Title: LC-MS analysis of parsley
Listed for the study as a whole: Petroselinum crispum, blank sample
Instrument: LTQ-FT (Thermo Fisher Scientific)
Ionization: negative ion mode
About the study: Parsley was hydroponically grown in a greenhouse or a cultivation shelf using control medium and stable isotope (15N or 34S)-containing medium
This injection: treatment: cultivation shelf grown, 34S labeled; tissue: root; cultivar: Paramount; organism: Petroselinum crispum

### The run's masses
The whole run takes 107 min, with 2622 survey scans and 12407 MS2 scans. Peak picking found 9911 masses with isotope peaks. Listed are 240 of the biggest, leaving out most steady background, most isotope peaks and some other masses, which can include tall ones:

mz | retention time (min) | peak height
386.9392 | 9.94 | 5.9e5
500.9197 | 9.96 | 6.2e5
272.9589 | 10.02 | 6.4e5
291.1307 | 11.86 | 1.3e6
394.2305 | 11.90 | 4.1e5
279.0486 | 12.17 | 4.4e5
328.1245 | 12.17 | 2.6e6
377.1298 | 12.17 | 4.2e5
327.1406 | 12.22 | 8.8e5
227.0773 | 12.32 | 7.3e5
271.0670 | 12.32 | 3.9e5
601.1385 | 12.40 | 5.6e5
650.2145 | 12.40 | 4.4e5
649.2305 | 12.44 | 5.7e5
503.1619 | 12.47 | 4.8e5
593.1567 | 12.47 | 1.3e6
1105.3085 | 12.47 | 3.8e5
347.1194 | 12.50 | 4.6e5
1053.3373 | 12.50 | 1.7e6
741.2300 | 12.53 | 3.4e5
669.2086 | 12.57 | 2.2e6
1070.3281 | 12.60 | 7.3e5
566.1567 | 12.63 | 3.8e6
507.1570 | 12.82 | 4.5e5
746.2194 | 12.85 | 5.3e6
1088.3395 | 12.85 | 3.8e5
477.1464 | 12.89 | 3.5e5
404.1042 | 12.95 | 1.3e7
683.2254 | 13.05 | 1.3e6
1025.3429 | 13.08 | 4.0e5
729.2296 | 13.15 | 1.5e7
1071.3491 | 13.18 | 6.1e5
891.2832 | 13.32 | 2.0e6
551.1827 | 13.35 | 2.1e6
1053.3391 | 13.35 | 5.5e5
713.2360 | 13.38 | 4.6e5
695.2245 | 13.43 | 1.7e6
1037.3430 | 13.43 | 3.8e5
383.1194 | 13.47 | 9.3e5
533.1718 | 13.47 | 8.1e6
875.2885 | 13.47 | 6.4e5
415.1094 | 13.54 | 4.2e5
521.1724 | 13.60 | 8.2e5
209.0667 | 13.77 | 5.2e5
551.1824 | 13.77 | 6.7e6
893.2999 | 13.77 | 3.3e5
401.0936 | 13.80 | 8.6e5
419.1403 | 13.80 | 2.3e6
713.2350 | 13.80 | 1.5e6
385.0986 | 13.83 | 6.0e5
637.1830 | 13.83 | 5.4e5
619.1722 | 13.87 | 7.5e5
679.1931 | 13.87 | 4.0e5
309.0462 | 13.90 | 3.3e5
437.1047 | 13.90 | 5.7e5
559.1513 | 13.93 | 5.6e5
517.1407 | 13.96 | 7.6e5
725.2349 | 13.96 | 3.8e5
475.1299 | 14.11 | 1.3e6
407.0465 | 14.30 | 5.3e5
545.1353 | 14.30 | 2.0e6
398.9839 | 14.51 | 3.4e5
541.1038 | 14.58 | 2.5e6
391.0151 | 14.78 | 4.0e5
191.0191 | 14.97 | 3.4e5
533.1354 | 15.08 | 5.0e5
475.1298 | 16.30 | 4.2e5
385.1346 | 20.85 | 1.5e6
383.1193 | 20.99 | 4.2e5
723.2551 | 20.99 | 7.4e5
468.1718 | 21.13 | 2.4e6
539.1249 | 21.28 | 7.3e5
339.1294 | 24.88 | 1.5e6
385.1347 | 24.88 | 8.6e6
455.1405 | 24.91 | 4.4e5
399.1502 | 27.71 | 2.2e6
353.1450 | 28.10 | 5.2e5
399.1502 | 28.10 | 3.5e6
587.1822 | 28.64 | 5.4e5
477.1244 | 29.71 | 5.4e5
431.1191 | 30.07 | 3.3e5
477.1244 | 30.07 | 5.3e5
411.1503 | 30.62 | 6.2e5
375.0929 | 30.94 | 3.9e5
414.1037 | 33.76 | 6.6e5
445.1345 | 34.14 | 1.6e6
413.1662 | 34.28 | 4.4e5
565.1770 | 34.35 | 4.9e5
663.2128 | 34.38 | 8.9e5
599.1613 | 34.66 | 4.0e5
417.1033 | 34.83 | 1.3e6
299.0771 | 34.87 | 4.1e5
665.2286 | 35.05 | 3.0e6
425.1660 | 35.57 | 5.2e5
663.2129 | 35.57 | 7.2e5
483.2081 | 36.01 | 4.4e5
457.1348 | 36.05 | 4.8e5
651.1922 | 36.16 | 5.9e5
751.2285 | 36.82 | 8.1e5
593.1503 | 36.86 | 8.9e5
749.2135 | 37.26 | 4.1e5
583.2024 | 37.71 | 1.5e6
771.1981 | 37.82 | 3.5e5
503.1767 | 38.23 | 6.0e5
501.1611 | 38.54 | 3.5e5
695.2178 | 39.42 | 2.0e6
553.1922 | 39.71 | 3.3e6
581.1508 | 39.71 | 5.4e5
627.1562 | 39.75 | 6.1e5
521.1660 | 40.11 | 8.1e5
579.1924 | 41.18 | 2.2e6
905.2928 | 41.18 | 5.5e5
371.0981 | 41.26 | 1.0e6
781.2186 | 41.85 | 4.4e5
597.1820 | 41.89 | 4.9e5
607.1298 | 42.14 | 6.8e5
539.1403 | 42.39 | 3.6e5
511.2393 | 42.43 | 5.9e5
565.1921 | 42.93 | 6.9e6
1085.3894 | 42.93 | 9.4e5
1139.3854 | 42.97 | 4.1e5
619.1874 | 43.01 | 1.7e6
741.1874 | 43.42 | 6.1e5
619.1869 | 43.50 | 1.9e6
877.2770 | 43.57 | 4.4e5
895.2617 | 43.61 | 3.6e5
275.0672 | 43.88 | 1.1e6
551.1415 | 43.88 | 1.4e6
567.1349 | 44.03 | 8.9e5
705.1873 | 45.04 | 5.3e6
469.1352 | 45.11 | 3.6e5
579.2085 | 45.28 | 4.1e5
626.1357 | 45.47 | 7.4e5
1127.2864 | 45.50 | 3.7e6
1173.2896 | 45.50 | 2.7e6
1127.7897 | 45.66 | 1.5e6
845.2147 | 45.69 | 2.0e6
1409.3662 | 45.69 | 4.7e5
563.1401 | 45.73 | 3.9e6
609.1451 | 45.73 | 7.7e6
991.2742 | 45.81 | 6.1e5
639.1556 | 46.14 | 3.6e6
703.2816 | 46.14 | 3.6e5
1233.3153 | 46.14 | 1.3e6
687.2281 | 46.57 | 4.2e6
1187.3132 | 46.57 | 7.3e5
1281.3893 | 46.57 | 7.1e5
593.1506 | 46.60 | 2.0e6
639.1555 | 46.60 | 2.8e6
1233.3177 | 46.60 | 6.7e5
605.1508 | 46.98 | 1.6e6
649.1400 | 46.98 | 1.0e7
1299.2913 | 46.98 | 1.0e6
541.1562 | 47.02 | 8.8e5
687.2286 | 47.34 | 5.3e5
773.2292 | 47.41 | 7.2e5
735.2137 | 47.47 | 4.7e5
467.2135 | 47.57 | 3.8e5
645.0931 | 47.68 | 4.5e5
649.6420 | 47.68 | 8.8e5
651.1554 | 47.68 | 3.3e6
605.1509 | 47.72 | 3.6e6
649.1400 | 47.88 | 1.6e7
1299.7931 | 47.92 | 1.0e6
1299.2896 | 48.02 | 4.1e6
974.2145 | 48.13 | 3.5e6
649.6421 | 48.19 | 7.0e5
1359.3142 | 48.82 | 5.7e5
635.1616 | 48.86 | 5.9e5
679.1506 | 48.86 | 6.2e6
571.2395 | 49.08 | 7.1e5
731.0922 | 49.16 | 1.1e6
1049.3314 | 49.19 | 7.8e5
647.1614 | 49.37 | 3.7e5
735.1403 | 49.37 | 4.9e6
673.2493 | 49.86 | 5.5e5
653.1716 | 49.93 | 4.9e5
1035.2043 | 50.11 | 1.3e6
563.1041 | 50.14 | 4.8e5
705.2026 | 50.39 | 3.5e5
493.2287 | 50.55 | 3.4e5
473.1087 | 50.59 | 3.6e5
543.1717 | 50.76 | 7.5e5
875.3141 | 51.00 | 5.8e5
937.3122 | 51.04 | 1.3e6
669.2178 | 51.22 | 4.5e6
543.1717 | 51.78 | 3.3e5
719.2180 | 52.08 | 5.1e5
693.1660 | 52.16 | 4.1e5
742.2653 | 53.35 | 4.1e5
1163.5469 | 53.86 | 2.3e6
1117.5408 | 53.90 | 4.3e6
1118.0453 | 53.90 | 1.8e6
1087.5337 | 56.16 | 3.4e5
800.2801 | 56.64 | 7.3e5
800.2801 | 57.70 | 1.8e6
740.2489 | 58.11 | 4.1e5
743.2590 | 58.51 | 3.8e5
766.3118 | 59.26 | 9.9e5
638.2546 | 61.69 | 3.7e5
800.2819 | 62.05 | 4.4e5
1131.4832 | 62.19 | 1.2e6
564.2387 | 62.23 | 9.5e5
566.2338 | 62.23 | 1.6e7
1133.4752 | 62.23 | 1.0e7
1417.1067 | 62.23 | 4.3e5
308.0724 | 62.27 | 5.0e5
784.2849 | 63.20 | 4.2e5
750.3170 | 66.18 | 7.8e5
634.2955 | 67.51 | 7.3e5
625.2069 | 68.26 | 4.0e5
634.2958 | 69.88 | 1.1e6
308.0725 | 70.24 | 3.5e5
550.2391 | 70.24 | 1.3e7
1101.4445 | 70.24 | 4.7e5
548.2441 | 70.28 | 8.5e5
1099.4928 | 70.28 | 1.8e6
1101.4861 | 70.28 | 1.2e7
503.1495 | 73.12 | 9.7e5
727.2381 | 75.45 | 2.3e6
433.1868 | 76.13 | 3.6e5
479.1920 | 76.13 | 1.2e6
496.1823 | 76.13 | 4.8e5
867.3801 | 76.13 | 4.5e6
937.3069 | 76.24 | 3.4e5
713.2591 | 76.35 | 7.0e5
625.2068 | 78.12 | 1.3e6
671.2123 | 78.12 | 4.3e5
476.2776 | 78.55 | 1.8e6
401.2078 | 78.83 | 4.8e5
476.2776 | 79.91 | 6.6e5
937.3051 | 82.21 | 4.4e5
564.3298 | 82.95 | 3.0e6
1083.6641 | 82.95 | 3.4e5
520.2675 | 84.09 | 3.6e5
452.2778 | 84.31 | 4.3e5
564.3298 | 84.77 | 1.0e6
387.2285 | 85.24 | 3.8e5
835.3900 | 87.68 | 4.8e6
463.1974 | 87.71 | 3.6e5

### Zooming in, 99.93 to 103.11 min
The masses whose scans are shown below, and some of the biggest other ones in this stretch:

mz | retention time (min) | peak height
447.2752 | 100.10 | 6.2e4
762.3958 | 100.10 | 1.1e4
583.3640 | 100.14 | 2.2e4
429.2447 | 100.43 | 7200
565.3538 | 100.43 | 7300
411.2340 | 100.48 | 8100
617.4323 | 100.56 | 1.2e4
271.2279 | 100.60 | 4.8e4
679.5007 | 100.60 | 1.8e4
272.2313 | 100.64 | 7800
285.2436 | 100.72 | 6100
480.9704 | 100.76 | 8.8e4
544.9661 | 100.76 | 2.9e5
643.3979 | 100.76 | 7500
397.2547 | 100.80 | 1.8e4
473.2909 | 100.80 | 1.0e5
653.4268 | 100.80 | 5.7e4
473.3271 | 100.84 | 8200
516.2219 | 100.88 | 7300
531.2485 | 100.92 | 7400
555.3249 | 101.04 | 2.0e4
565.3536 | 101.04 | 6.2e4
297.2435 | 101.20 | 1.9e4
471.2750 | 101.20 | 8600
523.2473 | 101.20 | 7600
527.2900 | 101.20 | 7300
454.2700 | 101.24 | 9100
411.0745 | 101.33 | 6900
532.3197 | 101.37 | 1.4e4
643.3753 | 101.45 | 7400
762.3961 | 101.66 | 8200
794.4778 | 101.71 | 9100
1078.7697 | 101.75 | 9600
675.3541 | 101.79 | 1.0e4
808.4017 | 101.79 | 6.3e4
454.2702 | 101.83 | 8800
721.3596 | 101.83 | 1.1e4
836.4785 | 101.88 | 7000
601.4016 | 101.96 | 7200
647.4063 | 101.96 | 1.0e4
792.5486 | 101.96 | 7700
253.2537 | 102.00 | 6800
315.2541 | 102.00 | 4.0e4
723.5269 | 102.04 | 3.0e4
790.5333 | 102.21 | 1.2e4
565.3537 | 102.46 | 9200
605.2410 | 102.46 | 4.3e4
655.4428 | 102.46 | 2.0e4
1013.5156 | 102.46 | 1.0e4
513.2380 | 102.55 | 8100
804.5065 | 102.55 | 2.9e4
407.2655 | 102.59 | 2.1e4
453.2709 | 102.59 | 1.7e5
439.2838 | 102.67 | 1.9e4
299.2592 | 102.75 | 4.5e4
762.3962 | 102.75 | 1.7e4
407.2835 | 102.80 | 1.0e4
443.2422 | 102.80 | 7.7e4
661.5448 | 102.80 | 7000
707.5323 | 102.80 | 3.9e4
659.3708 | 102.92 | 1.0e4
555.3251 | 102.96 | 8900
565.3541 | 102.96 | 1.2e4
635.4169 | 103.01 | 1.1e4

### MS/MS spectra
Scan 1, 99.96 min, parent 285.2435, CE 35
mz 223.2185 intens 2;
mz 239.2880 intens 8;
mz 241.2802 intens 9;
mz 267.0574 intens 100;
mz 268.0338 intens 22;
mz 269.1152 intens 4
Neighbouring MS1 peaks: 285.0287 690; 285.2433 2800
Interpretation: Best ion formula, uncertain: C17H33O3-. Some main peaks are unassigned, so the spectrum may be mixed.

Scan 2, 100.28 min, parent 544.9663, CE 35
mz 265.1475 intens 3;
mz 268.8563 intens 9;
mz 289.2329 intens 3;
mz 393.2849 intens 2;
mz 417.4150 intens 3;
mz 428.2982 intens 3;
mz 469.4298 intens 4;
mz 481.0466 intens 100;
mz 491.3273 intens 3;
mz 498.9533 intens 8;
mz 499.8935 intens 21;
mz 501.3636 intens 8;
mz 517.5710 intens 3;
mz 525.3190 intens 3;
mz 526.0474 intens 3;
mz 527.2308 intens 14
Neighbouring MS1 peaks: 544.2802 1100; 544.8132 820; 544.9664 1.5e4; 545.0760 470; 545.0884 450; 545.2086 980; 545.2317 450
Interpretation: Likely inorganic or metal-containing ion. A better scan would help confirm this.

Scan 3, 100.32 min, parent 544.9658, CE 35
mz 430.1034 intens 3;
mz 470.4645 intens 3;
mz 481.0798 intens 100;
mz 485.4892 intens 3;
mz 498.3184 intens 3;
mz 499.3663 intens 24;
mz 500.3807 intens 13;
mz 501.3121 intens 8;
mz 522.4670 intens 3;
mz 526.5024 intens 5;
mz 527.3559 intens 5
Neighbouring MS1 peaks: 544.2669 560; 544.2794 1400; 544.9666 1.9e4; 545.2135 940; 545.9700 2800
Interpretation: Likely inorganic or metal-containing ion. A better scan would help confirm this.

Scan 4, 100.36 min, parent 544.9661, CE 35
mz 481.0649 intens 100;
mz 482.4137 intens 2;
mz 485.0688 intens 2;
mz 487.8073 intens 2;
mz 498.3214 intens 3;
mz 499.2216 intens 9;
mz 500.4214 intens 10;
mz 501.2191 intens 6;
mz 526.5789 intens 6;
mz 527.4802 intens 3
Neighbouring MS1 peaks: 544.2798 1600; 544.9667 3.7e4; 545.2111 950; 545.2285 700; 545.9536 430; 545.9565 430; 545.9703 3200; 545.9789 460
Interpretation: Likely inorganic or metal-containing ion. A better scan would help confirm this.

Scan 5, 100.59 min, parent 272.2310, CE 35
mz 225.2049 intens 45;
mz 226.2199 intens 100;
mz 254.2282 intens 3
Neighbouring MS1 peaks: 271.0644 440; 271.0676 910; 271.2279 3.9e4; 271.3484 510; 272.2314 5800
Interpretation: The ion is C16H31O3-. What was isolated is the M+1 isotope of that ion.

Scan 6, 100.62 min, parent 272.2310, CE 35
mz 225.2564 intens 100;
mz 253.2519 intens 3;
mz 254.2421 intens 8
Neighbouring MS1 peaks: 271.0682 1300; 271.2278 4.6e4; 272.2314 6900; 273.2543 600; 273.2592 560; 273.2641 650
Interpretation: Best ion formula, uncertain: C16H31O3-. What was isolated is the M+1 isotope of that ion.

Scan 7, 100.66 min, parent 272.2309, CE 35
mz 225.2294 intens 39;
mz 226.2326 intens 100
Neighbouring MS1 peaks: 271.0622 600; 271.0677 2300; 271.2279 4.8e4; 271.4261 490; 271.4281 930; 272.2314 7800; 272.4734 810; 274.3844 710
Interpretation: Best ion formula, uncertain: C16H31O3-. What was isolated is the M+1 isotope of that ion.

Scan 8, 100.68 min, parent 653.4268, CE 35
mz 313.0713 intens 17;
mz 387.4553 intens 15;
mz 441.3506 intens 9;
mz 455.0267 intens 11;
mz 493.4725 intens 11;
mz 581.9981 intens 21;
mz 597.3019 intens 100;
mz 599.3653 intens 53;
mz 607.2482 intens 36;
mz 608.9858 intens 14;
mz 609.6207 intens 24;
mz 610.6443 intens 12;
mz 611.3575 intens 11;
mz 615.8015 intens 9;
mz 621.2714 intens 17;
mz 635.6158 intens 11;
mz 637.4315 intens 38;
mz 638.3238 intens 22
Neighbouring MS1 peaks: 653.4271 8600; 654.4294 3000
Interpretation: Best ion formula, uncertain: C36H61O10-. Some main peaks are unassigned, so the spectrum may be mixed.

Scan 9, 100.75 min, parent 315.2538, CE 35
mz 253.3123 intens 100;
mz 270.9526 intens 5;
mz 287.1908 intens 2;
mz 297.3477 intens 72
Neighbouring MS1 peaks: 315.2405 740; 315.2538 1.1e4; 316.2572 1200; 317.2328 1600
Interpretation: Best ion formula, uncertain: C18H35O4-. Some main peaks are unassigned, so the spectrum may be mixed.

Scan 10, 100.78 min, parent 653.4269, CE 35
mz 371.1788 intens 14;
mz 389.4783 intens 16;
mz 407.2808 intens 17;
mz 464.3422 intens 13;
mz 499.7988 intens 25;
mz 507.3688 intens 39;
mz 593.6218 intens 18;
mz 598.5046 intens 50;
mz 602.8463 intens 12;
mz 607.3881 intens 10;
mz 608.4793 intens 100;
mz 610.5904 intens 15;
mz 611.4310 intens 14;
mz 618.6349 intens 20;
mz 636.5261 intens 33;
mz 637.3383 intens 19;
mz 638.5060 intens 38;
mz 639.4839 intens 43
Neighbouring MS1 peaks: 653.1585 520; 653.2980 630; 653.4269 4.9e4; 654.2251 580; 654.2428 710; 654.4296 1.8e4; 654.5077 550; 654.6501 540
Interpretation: Best ion formula, uncertain: C36H61O10-. Some main peaks are unassigned, so the spectrum may be mixed.

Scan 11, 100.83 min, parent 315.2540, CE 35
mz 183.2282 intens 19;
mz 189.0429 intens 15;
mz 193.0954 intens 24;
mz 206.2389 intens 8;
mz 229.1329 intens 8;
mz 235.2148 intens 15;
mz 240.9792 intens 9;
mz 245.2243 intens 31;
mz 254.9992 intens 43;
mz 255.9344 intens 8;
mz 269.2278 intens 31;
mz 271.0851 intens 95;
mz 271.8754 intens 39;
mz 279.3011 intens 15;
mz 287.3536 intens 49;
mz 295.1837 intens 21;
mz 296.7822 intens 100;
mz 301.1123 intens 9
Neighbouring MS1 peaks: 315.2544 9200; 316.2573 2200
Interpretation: Best ion formula, uncertain: C18H35O4-. Some main peaks are unassigned, so the spectrum may be mixed.

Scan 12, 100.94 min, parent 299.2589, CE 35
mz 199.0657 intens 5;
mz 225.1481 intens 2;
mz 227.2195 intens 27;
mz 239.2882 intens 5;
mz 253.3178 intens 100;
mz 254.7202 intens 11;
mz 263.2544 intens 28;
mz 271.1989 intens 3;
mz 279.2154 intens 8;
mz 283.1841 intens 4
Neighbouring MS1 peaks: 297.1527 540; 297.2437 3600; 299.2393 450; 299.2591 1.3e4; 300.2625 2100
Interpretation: Best ion formula, uncertain: C18H35O3-. Some main peaks are unassigned, so the spectrum may be mixed.

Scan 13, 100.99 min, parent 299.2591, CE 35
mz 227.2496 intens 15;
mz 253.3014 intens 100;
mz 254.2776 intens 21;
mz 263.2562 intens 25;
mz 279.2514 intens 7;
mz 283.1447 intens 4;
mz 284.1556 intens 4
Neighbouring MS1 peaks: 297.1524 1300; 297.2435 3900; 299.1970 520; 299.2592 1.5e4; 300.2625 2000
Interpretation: The ion is C18H35O3-. Some main peaks are unassigned, so the spectrum may be mixed.

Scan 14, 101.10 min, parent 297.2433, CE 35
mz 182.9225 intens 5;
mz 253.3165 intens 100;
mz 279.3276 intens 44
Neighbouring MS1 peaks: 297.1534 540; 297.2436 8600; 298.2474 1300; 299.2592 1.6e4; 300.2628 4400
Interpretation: Best ion formula, uncertain: C18H33O3-. A better scan would help confirm this. Some main peaks are unassigned, so the spectrum may be mixed.

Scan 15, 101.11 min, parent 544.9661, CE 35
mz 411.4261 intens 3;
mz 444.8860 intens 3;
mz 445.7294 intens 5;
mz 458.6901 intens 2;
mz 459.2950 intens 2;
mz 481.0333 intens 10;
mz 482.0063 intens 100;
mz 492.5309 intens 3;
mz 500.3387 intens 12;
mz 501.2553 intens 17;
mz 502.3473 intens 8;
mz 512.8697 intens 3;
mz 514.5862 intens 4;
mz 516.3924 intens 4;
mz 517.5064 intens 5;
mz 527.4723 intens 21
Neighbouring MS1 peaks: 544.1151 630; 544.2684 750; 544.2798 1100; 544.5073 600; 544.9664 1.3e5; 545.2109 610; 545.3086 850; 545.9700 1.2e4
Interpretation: Likely inorganic or metal-containing ion. A better scan would help confirm this.

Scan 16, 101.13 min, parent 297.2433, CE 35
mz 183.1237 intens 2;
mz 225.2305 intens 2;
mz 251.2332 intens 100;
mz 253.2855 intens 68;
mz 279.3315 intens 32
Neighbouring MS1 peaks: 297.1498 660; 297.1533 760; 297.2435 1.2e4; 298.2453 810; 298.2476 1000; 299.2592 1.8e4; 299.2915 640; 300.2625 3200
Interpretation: Best ion formula, uncertain: C18H33O3-. Some main peaks are unassigned, so the spectrum may be mixed.

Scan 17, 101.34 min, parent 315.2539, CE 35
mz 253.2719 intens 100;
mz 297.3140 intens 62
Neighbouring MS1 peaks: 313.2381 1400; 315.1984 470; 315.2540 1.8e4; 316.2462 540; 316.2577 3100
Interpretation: Best ion formula, uncertain: C18H35O4-. Some main peaks are unassigned, so the spectrum may be mixed.

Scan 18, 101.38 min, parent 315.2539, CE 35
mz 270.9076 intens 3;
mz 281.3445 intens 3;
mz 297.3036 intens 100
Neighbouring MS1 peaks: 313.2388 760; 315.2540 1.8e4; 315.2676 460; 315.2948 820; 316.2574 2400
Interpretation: Best ion formula, uncertain: C18H35O4-. A better scan would help confirm this. Some main peaks are unassigned, so the spectrum may be mixed.

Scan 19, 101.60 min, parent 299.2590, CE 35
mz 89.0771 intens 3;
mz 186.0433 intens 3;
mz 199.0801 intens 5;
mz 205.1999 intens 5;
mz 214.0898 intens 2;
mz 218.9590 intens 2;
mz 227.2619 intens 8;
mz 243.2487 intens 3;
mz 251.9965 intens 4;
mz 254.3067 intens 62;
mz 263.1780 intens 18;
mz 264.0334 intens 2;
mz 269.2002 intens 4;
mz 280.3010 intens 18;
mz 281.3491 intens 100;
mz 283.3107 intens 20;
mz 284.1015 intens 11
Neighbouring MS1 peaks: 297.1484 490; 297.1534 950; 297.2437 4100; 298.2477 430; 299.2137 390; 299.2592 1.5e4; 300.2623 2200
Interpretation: Best ion formula, uncertain: C18H35O3-. Some main peaks are unassigned, so the spectrum may be mixed.

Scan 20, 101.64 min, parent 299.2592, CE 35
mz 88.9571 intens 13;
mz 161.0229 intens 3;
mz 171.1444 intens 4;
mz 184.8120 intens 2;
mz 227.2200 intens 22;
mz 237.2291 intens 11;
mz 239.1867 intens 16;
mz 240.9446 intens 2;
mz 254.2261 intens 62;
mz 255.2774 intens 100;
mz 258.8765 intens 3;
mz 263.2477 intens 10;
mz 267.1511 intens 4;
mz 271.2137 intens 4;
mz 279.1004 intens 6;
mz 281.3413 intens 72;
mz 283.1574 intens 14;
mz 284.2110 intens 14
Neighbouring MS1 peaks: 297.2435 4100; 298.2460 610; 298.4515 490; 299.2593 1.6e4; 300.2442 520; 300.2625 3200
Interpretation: Best ion formula, uncertain: C18H35O3-. Some main peaks are unassigned, so the spectrum may be mixed.

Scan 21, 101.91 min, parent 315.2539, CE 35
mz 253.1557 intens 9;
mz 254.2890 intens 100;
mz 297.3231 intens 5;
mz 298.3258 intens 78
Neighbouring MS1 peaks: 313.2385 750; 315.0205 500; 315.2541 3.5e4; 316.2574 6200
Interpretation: Best ion formula, uncertain: C18H35O4-. Some main peaks are unassigned, so the spectrum may be mixed.

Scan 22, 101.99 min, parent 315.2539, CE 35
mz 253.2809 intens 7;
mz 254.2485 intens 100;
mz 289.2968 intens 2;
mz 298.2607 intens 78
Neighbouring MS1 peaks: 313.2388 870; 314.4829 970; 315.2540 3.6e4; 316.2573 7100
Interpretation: Best ion formula, uncertain: C18H35O4-. A better scan would help confirm this.

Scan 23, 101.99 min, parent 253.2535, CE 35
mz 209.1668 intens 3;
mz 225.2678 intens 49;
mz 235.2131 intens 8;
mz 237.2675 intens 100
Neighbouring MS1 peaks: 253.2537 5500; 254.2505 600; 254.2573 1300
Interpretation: Best ion formula, uncertain: C17H33O-. This ion alone may not settle the call. Some main peaks are unassigned, so the spectrum may be mixed.

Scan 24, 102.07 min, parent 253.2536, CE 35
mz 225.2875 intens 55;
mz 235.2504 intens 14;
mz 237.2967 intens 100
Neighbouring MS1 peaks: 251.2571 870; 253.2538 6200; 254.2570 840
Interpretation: Best ion formula, uncertain: C17H33O-. This ion alone may not settle the call. Some main peaks are unassigned, so the spectrum may be mixed.

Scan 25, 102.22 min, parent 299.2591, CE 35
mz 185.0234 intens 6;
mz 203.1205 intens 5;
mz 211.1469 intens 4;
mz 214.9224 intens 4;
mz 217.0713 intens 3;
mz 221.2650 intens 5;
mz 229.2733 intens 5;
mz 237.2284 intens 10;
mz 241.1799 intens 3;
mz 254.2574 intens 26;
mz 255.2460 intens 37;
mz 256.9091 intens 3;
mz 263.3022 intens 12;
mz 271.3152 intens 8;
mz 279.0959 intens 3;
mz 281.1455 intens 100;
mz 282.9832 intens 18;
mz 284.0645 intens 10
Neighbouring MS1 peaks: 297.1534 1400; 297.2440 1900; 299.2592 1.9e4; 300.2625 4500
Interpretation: Best ion formula, uncertain: C18H35O3-. Some main peaks are unassigned, so the spectrum may be mixed.

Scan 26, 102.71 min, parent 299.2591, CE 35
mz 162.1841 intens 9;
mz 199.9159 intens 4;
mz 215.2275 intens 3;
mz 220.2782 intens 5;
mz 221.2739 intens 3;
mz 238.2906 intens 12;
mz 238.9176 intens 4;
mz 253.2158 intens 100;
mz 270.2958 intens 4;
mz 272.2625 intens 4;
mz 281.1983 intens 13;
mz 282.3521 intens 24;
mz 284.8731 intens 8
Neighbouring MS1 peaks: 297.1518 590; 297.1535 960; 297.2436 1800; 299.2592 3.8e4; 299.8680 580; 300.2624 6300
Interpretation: Best ion formula, uncertain: C18H35O3-.

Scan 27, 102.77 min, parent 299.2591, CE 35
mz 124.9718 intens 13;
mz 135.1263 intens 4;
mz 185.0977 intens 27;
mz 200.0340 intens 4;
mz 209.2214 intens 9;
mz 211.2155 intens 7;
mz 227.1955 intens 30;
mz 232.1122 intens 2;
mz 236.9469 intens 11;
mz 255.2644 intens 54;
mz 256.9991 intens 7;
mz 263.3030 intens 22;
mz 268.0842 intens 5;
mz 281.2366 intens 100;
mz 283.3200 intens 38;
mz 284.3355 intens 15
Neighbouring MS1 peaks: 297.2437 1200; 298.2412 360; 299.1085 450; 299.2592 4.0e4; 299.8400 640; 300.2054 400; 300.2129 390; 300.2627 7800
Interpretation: Best ion formula, uncertain: C18H35O3-. Some main peaks are unassigned, so the spectrum may be mixed.

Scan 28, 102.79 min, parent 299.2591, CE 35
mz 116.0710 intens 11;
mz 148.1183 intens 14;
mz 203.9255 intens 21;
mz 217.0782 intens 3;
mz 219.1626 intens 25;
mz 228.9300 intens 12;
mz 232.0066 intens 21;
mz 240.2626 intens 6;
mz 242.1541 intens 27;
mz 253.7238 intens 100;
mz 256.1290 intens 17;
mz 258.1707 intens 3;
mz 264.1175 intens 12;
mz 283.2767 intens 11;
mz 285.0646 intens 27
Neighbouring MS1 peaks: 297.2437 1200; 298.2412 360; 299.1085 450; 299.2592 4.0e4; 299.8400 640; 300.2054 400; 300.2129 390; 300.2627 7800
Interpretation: Best ion formula, uncertain: C18H35O3-. Some main peaks are unassigned, so the spectrum may be mixed.

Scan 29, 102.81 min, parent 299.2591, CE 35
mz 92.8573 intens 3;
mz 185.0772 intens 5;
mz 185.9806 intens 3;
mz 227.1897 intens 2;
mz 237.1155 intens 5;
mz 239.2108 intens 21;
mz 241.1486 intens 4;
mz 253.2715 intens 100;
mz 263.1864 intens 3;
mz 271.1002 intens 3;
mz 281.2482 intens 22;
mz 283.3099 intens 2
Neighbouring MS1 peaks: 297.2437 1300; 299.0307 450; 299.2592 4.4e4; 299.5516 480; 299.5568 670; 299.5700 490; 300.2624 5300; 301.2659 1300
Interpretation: Best ion formula, uncertain: C18H35O3-. Some main peaks are unassigned, so the spectrum may be mixed.

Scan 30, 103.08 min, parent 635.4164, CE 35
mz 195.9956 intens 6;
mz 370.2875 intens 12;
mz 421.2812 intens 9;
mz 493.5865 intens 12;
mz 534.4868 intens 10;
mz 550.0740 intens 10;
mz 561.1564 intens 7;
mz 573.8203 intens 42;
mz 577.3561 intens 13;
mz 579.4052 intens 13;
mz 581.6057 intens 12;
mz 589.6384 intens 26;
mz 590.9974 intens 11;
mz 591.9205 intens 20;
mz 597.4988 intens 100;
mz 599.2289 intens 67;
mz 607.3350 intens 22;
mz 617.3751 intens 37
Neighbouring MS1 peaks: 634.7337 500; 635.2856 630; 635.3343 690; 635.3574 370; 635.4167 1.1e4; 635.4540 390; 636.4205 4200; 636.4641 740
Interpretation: Best ion formula, uncertain: C36H59O9-. Some main peaks are unassigned, so the spectrum may be mixed.

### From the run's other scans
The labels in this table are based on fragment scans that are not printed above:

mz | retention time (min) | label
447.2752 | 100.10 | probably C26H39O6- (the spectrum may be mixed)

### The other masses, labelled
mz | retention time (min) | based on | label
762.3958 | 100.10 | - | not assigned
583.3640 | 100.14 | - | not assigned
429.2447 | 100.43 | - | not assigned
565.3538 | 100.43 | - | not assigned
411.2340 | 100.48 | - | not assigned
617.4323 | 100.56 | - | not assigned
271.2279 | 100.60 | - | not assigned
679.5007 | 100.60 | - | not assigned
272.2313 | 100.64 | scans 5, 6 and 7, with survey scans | probably an isotope peak of 271.2279
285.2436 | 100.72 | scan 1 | tentatively C17H33O3- (the spectrum may be mixed)
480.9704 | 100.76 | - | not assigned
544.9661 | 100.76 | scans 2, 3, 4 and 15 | probably an inorganic or metal-containing ion
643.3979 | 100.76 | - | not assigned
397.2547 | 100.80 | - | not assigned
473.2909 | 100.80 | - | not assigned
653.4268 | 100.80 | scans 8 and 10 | tentatively C36H61O10- (the spectrum may be mixed)
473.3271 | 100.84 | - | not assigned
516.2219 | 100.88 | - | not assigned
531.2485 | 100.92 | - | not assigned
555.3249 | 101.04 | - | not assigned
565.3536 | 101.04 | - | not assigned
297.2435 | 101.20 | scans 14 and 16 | tentatively C18H33O3- (the spectrum may be mixed)
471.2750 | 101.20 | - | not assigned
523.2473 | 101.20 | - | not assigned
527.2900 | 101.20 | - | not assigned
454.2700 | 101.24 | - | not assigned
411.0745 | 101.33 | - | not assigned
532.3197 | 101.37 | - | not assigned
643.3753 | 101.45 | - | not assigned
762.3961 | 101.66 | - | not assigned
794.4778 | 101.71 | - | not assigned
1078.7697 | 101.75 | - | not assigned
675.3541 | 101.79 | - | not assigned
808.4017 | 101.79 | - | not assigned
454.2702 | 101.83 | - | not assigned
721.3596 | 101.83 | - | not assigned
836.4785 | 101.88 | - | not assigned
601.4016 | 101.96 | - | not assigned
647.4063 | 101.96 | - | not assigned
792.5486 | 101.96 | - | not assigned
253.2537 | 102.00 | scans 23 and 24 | tentatively C17H33O- (the spectrum may be mixed)
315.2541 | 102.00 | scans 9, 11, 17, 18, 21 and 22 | tentatively C18H35O4- (the spectrum may be mixed)
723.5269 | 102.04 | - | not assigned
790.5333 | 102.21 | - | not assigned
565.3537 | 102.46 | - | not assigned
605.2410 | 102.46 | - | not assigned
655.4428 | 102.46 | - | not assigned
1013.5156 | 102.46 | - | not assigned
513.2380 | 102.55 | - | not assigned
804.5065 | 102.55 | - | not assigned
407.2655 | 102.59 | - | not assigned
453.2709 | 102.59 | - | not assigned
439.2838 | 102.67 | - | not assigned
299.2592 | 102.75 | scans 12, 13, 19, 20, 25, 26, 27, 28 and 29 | tentatively C18H35O3- (the spectrum may be mixed)
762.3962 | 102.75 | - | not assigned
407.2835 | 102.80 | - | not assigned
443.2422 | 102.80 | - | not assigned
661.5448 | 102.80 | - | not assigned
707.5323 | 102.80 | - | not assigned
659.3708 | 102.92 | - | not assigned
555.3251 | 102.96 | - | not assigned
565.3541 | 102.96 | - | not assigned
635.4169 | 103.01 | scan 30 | tentatively C36H59O9- (the spectrum may be mixed)